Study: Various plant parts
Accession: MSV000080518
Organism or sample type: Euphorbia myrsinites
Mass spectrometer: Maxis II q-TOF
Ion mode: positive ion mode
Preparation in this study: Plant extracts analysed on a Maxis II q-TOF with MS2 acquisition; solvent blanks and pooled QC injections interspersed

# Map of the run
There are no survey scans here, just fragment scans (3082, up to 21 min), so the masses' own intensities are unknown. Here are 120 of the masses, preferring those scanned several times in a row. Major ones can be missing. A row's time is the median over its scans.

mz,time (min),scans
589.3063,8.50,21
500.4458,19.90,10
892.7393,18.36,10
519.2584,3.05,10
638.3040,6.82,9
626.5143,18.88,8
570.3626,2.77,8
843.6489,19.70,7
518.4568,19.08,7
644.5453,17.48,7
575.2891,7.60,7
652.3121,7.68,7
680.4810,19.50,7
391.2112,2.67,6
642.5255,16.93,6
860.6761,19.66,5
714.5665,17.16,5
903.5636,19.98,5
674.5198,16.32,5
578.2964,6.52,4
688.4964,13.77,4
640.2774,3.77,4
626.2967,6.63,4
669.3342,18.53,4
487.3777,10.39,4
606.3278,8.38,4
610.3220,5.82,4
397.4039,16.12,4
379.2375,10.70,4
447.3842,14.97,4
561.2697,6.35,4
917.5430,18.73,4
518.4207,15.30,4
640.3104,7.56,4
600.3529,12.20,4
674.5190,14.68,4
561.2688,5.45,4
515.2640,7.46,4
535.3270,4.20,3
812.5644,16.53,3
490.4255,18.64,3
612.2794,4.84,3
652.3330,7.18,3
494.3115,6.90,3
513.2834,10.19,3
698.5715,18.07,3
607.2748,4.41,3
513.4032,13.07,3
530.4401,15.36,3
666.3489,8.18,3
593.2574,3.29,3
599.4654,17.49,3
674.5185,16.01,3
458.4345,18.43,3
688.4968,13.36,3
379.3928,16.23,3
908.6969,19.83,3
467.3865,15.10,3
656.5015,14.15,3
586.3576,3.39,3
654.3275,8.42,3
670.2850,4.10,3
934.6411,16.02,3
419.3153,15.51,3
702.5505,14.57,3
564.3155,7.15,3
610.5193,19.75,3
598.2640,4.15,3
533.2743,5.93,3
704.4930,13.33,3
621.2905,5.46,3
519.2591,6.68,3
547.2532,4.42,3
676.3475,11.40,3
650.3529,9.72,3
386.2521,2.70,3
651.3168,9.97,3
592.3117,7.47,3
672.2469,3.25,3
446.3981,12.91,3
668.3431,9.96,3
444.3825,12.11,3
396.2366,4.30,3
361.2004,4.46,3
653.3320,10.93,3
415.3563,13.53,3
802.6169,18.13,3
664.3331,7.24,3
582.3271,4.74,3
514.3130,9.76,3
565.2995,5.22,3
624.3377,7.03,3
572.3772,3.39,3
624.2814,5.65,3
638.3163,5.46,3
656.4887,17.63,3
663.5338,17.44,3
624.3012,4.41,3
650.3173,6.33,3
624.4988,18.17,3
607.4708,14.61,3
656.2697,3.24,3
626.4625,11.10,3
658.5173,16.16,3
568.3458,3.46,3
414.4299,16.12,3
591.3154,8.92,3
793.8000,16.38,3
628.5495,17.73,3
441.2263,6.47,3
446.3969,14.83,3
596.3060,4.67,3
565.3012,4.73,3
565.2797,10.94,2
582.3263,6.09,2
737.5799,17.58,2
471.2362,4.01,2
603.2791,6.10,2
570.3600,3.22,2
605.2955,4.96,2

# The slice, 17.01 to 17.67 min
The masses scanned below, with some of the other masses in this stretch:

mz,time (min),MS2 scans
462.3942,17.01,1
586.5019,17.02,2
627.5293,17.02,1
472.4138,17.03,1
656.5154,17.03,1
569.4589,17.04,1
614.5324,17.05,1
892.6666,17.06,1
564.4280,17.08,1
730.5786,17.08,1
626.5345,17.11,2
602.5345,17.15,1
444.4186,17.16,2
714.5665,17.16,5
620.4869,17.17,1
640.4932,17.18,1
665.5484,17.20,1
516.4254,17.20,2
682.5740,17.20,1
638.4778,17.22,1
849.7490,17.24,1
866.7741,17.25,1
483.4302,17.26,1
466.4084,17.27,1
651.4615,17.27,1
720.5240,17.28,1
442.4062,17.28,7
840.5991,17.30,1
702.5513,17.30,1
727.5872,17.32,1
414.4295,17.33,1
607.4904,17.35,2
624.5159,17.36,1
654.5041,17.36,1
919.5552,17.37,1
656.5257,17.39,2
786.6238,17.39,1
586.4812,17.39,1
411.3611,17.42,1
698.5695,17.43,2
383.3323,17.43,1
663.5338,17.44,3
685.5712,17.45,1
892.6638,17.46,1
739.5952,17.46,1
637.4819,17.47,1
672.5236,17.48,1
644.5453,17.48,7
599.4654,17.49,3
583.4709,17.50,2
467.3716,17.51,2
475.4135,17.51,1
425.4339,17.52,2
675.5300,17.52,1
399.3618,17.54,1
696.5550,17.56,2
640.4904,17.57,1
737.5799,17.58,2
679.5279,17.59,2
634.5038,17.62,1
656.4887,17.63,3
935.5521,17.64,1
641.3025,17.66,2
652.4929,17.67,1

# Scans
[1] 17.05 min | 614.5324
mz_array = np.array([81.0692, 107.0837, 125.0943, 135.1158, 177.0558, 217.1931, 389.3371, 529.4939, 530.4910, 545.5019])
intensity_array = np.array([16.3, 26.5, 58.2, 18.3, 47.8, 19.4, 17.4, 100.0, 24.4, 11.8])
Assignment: Small ions: 135.1158 C10H15+, 81.0692 C6H9+.

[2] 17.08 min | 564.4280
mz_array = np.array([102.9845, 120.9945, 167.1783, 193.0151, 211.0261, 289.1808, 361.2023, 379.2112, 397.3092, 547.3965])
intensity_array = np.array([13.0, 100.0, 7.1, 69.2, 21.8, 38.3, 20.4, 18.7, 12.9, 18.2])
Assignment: Ion C30H62NO6S+, likely [M+NH4]+ of C30H58O6S; structure open. Class: Carboxylic acids and derivatives.
Candidates for C30H58O6S [M+NH4]+, with the chance of each:
  Propanoic acid, 3,3'-sulfonylbis-, didodecyl ester, CCCCCCCCCCCCOC(=O)CCS(=O)(=O)CCC(=O)OCCCCCCCCCCCC (50%)
  CC(C)CCCCCCCCCOC(=O)CCS(=O)(=O)CCC(=O)OCCCCCCCCCC(C)C (in silico) (4%)
  not listed (46%)
Peak assignments:
  102.9845 C3H3O2S+
  120.9945 C3H5O3S+
  167.1783 C12H23+
  193.0151 C6H9O5S+
  211.0261 C6H11O6S+
  289.1808 C15H29O3S+
  379.2112 C18H35O6S+ loss of C12H27N

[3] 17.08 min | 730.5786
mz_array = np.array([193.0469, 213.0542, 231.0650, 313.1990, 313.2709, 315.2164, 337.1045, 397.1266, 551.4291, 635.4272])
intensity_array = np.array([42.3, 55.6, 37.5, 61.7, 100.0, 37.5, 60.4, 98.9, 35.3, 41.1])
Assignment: Ion C41H80NO9+, likely [M+NH4]+ of C41H76O9; structure open. A better scan would help confirm this.
Peak assignments:
  213.0542 C13H9O3+
  231.0650 C13H11O4+
  313.1990 C17H29O5+
  313.2709 C19H37O3+
  315.2164 C17H31O5+

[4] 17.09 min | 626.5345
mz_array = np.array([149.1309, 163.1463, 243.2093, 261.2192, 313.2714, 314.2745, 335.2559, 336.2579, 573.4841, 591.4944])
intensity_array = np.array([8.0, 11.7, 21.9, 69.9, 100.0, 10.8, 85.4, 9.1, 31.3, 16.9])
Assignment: Best ion formula, uncertain: C37H72NO6+.
Peak assignments:
  243.2093 C18H27+
  261.2192 C18H29O+
  313.2714 C19H37O3+
  335.2559 C21H35O3+
  573.4841 C37H65O4+ loss of 2 H2O + NH3
  591.4944 C37H67O5+ loss of H2O + NH3

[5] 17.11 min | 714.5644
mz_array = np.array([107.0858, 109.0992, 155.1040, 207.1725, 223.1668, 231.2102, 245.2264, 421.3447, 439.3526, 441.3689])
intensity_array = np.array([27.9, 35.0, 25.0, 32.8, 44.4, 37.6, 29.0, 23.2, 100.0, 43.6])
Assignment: Best ion formula, uncertain: C44H76NO6+.
Peak assignments:
  107.0858 C8H11+
  207.1725 C14H23O+
  231.2102 C17H27+
  245.2264 C18H29+
  421.3447 C30H45O+
  439.3526 C30H47O2+
  441.3689 C30H49O2+

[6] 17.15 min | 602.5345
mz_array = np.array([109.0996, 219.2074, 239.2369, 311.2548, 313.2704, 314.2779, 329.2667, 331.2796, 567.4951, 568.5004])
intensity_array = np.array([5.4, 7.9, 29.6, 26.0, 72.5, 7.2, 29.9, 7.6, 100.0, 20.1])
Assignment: Best ion formula, uncertain: C35H72NO6+.
Peak assignments:
  239.2369 C16H31O+
  311.2548 C19H35O3+
  313.2704 C19H37O3+
  329.2667 C19H37O4+
  567.4951 C35H67O5+ loss of H2O + NH3

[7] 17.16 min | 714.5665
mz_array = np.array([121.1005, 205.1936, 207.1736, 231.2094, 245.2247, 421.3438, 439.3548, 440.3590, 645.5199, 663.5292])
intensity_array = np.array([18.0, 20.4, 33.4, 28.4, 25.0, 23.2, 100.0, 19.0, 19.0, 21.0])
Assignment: Best ion formula, uncertain: C44H76NO6+.
Peak assignments:
  205.1936 C15H25+
  207.1736 C14H23O+
  231.2094 C17H27+
  245.2247 C18H29+
  421.3438 C30H45O+
  439.3548 C30H47O2+

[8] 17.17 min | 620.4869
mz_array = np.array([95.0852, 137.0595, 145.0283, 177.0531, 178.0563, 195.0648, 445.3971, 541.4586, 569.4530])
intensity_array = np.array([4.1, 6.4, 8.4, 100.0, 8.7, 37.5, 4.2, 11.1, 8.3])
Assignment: Best ion formula, uncertain: C37H66NO6+.
Candidates for C37H62O6 [M+NH4]+, with the chance of each:
  COC(=O)CCCCCCCCCCCCCCCCCCCCCCCCCOC(=O)C=Cc1ccc(O)c(OC)c1 (21%)
  COc1cc(C=CC(=O)OCCCCCCCCCCCCCCCCCCCCCCCCCCC(=O)O)ccc1O (in silico) (8%)
  not listed (71%)
Peak assignments:
  95.0852 C7H11+
  137.0595 C8H9O2+
  145.0283 C9H5O2+
  177.0531 C10H9O3+
  195.0648 C10H11O4+
  541.4586 C36H61O3+ loss of CH5NO3

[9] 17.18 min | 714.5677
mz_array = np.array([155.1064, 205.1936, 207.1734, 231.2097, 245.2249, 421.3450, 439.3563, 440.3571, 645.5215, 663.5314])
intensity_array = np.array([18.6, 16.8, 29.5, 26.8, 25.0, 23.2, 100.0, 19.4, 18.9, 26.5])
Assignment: Best ion formula, uncertain: C44H76NO6+.
Peak assignments:
  155.1064 C9H15O2+
  205.1936 C15H25+
  207.1734 C14H23O+
  231.2097 C17H27+
  245.2249 C18H29+
  421.3450 C30H45O+
  439.3563 C30H47O2+

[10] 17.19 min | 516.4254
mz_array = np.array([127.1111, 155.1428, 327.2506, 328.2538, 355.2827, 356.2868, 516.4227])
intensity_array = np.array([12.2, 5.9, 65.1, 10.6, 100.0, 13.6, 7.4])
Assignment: Ion C29H58NO6+, likely [M+NH4]+ of C29H54O6; structure open. Class: Glycerolipids.
Peak assignments:
  127.1111 C8H15O+
  155.1428 C10H19O+
  327.2506 C19H35O4+ loss of C10H23NO2
  355.2827 C21H39O4+ loss of C8H19NO2
  516.4227 precursor

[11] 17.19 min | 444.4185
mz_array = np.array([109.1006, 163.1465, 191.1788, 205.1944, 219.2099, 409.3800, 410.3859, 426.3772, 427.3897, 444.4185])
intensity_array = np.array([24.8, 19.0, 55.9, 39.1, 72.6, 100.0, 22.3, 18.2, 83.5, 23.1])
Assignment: Ion C30H54NO+, likely [M+NH4]+ of C30H50O; structure open.
Candidates for C30H50O [M+NH4]+, with the chance of each:
  beta-amyrin, CC1(C)CCC2(C)CCC3(C)C(=CCC4C5(C)CCC(O)C(C)(C)C5CCC43C)C2C1 (22%)
  CC(C)C1=C2CCC3(C)C(CCC4C5(C)CCC(O)C(C)(C)C5CCC43C)C2(C)CC1 (4%)
  not listed (74%)
Peak assignments:
  109.1006 C8H13+
  163.1465 C12H19+
  191.1788 C14H23+
  205.1944 C15H25+
  219.2099 C16H27+
  409.3800 C30H49+ loss of H2O + NH3
  427.3897 C30H51O+ loss of NH3
  444.4185 precursor

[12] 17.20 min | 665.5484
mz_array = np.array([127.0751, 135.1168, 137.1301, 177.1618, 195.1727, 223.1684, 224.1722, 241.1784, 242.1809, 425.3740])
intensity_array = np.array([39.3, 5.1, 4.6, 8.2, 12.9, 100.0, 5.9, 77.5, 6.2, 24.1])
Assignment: Ranked ion formulas (unconfirmed): C44H73O4+, score 0.66. Top candidate: [M+H]+ of C44H72O4. If C44H73O4+: assigned ions: 425.3740 C30H49O+, 241.1784 C14H25O3+, 223.1684 C14H23O2+, 195.1727 C13H23O+, 135.1168 C10H15+, 127.0751 C7H11O2+.

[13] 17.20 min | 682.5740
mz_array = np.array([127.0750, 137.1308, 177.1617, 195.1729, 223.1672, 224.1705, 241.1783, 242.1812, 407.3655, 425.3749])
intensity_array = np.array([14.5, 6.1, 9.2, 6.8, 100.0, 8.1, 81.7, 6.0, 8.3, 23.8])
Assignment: Ranked ion formulas (unconfirmed): C44H76NO4+, score 0.63. If C44H76NO4+: fragment formulas: 425.3749 C30H49O+, 407.3655 C30H47+, 241.1783 C14H25O3+, 223.1672 C14H23O2+, 195.1729 C13H23O+, 127.0750 C7H11O2+.

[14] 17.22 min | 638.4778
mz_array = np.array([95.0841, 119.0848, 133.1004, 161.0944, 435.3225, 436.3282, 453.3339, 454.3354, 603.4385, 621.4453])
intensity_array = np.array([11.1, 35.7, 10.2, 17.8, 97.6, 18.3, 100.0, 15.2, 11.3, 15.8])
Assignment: Ion C40H64NO5+, likely [M+NH4]+ of C40H60O5; structure open.
Peak assignments:
  95.0841 C7H11+
  119.0848 C9H11+
  161.0944 C11H13O+
  435.3225 C30H43O2+
  453.3339 C30H45O3+ loss of C10H19NO2
  603.4385 C40H59O4+ loss of H2O + NH3
  621.4453 C40H61O5+ loss of NH3

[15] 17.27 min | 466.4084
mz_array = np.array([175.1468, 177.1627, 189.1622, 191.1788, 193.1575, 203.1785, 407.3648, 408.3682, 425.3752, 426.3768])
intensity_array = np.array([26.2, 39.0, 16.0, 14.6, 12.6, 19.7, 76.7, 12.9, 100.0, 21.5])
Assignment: Unknown.

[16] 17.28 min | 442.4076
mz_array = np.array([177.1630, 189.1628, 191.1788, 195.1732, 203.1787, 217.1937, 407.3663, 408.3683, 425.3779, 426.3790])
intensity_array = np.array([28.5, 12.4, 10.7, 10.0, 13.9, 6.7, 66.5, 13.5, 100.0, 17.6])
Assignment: Ranked ion formulas (unconfirmed): C27H56NOS+, score 0.37.

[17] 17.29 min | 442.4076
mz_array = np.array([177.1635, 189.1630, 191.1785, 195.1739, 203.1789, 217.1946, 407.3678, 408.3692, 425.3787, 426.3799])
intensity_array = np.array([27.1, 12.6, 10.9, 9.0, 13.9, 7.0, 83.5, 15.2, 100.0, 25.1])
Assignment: Mass differences fit NH3 to 425.3787, H2O + NH3 to 407.3678. Ranked ion formulas (unconfirmed): C27H56NOS+, score 0.46.

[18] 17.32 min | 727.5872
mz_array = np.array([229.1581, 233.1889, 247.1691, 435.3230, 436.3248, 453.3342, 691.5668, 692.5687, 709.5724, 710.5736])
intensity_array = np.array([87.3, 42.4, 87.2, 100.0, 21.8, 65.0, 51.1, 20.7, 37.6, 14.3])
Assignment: Best ion formula, uncertain: C46H79O6+.
Peak assignments:
  229.1581 C16H21O+
  233.1889 C16H25O+
  247.1691 C16H23O2+
  453.3342 C30H45O3+
  691.5668 C46H75O4+ loss of 2 H2O
  709.5724 C46H77O5+ loss of H2O

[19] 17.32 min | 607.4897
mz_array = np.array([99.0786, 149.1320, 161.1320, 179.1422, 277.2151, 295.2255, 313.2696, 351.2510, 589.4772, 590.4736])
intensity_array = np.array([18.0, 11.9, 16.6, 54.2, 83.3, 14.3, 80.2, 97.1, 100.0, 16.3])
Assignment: Best ion formula, uncertain: C37H67O6+.
Peak assignments:
  179.1422 C12H19O+
  277.2151 C18H29O2+
  295.2255 C18H31O3+
  351.2510 C21H35O4+
  589.4772 C37H65O5+ loss of H2O

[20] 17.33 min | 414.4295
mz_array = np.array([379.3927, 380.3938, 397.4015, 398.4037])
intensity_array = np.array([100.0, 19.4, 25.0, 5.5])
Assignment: Ion C26H56NO2+, likely [M+NH4]+ of C26H52O2; structure open. Class: Fatty Acyls.
Peak assignments:
  379.3927 C26H51O+ loss of H2O + NH3
  397.4015 C26H53O2+ loss of NH3

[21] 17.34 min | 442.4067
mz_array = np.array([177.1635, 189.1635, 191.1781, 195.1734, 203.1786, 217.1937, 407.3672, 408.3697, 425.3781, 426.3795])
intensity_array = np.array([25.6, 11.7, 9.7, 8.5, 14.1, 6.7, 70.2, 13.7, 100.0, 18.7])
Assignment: Mass differences fit NH3 to 425.3781, H2O + NH3 to 407.3672. Ranked ion formulas (unconfirmed): C27H56NOS+, score 0.19.

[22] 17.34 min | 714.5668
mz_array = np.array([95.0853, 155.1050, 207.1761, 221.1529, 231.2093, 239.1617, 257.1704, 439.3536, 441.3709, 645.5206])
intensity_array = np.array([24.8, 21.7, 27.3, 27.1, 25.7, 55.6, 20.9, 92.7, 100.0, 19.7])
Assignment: Ranked ion formulas (unconfirmed): C44H76NO6+, score 0.56. Top candidate: [M+NH4]+ of C44H72O6. If C44H76NO6+: peaks explained: 441.3709 C30H49O2+, 439.3536 C30H47O2+, 239.1617 C14H23O3+, 231.2093 C17H27+, 221.1529 C14H21O2+, 155.1050 C9H15O2+, 95.0853 C7H11+.

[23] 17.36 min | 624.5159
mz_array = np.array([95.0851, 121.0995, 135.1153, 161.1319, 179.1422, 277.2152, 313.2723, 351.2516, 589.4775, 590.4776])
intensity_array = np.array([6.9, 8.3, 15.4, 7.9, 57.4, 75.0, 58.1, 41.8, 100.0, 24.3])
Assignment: Composition C37H70NO6+; not identified further. Class: Glycerolipids.
Peak assignments:
  95.0851 C7H11+
  135.1153 C10H15+
  179.1422 C12H19O+
  277.2152 C18H29O2+
  313.2723 C19H37O3+
  351.2516 C21H35O4+
  589.4775 C37H65O5+ loss of H2O + NH3
  590.4776 C36H64NO5+

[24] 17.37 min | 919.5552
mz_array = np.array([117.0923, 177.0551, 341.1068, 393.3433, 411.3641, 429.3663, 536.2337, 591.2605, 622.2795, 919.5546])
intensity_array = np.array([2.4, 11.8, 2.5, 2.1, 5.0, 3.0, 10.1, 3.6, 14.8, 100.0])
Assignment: No confident match or formula.

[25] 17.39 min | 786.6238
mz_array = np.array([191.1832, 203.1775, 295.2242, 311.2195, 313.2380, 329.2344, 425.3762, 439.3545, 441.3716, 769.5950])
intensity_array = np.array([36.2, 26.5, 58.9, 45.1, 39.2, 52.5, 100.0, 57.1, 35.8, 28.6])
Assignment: Mass differences fit NH3 to 769.5950.

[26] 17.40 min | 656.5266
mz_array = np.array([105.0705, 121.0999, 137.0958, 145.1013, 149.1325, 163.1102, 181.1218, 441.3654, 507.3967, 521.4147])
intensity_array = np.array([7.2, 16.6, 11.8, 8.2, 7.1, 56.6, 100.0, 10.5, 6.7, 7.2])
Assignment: Small ions: 145.1013 C11H13+, 137.0958 C9H13O+.

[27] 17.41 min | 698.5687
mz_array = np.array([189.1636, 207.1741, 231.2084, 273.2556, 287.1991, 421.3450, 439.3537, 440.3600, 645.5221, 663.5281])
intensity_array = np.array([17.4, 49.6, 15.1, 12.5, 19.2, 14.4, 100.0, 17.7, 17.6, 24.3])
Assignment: Ion C44H76NO5+, likely [M+NH4]+ of C44H72O5; structure open.
Peak assignments:
  189.1636 C14H21+
  207.1741 C14H23O+
  231.2084 C17H27+
  273.2556 C20H33+
  287.1991 C19H27O2+
  421.3450 C30H45O+
  439.3537 C30H47O2+
  645.5221 C44H69O3+ loss of 2 H2O + NH3
  663.5281 C44H71O4+ loss of H2O + NH3

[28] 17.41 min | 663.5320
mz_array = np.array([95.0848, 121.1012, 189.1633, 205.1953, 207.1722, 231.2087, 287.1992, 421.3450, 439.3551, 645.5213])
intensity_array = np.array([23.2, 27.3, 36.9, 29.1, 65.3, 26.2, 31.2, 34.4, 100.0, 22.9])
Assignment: Comes out with scan 27, and the two masses fit one molecule, C44H72O5, as [M+NH4]+ there and [M+H-H2O]+ here. Going by this scan only: Mass differences fit H2O to 645.5213. Small ions: 95.0848 C7H11+. Ranked ion formulas (unconfirmed): C42H72NaO4+, score 0.08.

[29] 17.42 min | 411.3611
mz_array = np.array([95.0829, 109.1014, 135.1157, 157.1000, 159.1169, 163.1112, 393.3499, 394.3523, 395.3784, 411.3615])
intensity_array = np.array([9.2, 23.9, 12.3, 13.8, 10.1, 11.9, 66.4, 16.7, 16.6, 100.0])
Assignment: Composition C29H47O+; not identified further. Class: Steroids and steroid derivatives.
Candidates for C29H46O [M+H]+, with the chance of each:
  4alpha-methyl-5alpha-ergosta-8,14,24(28)-trien-3beta-ol, C=C(CCC(C)C1CC=C2C3=C(CCC21C)C1(C)CCC(O)C(C)C1CC3)C(C)C (10%)
  C=C1CC(=C)C(O)CC1=CC=C1CCCC2(C)C1CCC2C(C)CCCC(C)(C)C (9%)
  CCC(C=CC(C)C1CCC2C3CC=C4CC(=O)CCC4(C)C3CCC12C)C(C)C (4%)
  alpha-Spinasterone, CCC(C=CC(C)C1CCC2C3=CCC4CC(=O)CCC4(C)C3CCC21C)C(C)C (4%)
  not listed (73%)
Peak assignments:
  109.1014 C8H13+
  135.1157 C10H15+
  157.1000 C12H13+
  159.1169 C12H15+
  163.1112 C11H15O+
  393.3499 C29H45+ loss of H2O
  411.3615 precursor

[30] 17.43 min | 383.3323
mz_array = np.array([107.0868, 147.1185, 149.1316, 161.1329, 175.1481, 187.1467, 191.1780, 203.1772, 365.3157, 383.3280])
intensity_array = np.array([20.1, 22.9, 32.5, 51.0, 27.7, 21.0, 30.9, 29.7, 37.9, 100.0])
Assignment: Composition C27H43O+; not identified further.

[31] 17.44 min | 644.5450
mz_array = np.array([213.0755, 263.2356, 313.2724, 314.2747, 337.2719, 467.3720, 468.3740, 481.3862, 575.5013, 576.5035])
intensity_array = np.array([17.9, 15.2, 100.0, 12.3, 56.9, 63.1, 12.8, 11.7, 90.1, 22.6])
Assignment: Best ion formula, uncertain: C37H74NO7+.

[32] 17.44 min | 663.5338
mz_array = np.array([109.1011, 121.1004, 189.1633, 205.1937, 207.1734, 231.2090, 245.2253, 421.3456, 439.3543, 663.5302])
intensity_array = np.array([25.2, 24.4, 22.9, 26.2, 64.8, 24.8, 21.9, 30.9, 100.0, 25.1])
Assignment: Appears at about the same time as scan 27, and the two masses fit one molecule, C44H72O5, as [M+NH4]+ there and [M+H-H2O]+ here. Going by this scan only: Ranked ion formulas (unconfirmed): C44H71O4+, score 0.79. Top candidate: [M+H]+ of C44H70O4. If C44H71O4+: assigned product ions: 439.3543 C30H47O2+, 421.3456 C30H45O+, 245.2253 C18H29+, 231.2090 C17H27+, 207.1734 C14H23O+, 205.1937 C15H25+, 189.1633 C14H21+, 109.1011 C8H13+.

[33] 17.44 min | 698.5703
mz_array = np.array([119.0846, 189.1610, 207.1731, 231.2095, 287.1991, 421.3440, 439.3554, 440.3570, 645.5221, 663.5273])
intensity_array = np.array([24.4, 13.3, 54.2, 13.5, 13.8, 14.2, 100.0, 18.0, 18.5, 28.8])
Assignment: Ion C44H76NO5+, likely [M+NH4]+ of C44H72O5; structure open.
Peak assignments:
  119.0846 C9H11+
  207.1731 C14H23O+
  231.2095 C17H27+
  287.1991 C19H27O2+
  421.3440 C30H45O+
  439.3554 C30H47O2+
  645.5221 C44H69O3+ loss of 2 H2O + NH3

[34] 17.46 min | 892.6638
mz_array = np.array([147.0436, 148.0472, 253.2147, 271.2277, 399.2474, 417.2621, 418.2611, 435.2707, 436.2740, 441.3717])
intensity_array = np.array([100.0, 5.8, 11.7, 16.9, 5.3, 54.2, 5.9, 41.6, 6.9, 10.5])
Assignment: Best ion formula, uncertain: C55H90NO8+.
Peak assignments:
  147.0436 C9H7O2+
  253.2147 C16H29O2+
  271.2277 C19H29N+•
  417.2621 C25H37O5+
  435.2707 C25H39O6+
  441.3717 C30H49O2+

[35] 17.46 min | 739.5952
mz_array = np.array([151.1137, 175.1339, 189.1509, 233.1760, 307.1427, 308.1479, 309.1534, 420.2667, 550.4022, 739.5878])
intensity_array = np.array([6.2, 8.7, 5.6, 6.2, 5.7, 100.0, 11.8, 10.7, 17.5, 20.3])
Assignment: Best ion formula, uncertain: C46H79N2O5+. Another ion of the same compound would help confirm this.
Peak assignments:
  307.1427 C19H19N2O2+
  308.1479 C16H22NO5+
  550.4022 C36H54O4+•
  739.5878 precursor

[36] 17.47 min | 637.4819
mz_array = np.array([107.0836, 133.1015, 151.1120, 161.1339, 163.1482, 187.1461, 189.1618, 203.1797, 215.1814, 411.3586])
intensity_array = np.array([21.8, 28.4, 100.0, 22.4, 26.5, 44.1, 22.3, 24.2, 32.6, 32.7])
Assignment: Small ions: 163.1482 C12H19+.

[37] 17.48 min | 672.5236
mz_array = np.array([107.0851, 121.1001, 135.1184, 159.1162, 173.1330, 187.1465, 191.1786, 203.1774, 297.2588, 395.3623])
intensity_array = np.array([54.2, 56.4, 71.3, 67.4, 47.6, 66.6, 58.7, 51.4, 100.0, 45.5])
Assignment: Small ions: 159.1162 C12H15+, 107.0851 C8H11+.

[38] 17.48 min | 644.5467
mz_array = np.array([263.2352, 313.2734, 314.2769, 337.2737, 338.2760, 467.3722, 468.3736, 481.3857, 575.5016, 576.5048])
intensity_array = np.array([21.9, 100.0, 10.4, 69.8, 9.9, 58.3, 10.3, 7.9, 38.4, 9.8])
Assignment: Best ion formula, uncertain: C37H74NO7+.
Peak assignments:
  263.2352 C18H31O+
  313.2734 C19H37O3+
  337.2737 C21H37O3+

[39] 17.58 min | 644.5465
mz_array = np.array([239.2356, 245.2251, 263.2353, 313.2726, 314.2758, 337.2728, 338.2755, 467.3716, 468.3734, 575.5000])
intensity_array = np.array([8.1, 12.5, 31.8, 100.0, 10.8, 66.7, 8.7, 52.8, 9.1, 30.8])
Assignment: Best ion formula, uncertain: C37H74NO7+.
Peak assignments:
  239.2356 C16H31O+
  245.2251 C18H29+
  263.2353 C18H31O+
  313.2726 C19H37O3+
  337.2728 C21H37O3+

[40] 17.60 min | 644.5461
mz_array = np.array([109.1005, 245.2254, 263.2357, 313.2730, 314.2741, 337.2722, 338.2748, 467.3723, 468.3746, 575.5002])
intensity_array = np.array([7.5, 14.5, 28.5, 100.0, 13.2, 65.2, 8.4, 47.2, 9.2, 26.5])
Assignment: Best ion formula, uncertain: C37H74NO7+.
Peak assignments:
  109.1005 C8H13+
  245.2254 C18H29+
  263.2357 C18H31O+
  313.2730 C19H37O3+
  337.2722 C21H37O3+

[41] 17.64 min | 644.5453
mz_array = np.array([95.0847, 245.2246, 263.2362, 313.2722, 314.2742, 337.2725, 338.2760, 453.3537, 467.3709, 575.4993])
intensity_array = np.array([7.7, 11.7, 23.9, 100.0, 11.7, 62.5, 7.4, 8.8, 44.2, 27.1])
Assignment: Best ion formula, uncertain: C37H74NO7+.
Peak assignments:
  95.0847 C7H11+
  245.2246 C18H29+
  263.2362 C18H31O+
  313.2722 C19H37O3+
  337.2725 C21H37O3+

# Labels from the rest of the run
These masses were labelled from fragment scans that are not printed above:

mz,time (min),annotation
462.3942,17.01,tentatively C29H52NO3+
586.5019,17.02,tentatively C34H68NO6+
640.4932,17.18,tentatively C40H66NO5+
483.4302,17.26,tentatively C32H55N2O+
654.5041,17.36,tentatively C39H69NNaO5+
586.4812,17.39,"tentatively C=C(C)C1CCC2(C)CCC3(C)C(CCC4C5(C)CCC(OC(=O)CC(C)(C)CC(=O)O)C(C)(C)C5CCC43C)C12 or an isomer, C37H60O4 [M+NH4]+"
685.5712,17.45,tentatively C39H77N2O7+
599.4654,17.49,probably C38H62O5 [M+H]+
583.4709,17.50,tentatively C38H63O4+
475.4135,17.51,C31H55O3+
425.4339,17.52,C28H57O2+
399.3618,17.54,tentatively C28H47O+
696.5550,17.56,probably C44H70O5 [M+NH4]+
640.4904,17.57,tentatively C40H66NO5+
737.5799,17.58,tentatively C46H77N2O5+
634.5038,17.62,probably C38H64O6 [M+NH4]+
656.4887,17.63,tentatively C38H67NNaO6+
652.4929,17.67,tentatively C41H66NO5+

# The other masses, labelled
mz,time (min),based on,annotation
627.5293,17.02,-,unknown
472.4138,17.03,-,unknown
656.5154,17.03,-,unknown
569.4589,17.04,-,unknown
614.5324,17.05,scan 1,unknown
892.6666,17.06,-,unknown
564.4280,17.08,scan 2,probably C30H58O6S [M+NH4]+
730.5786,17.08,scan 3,probably C41H76O9 [M+NH4]+
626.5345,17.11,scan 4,tentatively C37H72NO6+
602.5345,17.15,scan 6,tentatively C35H72NO6+
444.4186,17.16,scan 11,probably C30H50O [M+NH4]+
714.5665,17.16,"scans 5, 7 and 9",tentatively C44H76NO6+
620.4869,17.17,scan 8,tentatively C37H66NO6+
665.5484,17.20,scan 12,unknown
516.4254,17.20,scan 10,probably C29H54O6 [M+NH4]+
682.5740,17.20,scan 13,unknown
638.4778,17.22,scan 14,probably C40H60O5 [M+NH4]+
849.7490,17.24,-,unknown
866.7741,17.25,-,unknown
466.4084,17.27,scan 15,unknown
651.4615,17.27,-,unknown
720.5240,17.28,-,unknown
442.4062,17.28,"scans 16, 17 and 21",unknown
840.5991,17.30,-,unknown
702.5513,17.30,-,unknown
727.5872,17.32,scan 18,tentatively C46H79O6+
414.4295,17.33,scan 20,probably C26H52O2 [M+NH4]+
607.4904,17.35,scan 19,tentatively C37H67O6+
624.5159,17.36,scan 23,C37H70NO6+
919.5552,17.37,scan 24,unknown
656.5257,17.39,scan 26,unknown
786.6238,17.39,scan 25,unknown
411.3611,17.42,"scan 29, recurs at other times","C29H47O+ (perhaps background, or a peak's tail)"
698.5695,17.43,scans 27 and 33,probably C44H72O5 [M+NH4]+
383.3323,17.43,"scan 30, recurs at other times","probably C27H43O+ (perhaps background, or a peak's tail)"
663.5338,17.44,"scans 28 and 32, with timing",probably [M+H-H2O]+ of the molecule that gives 698.5695 (C44H72O5)
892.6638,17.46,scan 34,tentatively C55H90NO8+
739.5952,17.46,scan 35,tentatively C46H79N2O5+
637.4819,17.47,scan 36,unknown
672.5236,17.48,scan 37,unknown
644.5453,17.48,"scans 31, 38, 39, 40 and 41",tentatively C37H74NO7+
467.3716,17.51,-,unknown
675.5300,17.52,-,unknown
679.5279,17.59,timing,probably [M+H]+ of the molecule that gives 696.5550 (C44H70O5)
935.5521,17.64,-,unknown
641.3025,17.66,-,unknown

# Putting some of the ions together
- At 17.43 min, 2 masses probably come from one molecule, C44H72O5: 698.5695 [M+NH4]+ and 663.5338 [M+H-H2O]+.
- At 17.56 min, 2 masses probably come from one molecule, C44H70O5: 696.5550 [M+NH4]+ and 679.5279 [M+H]+.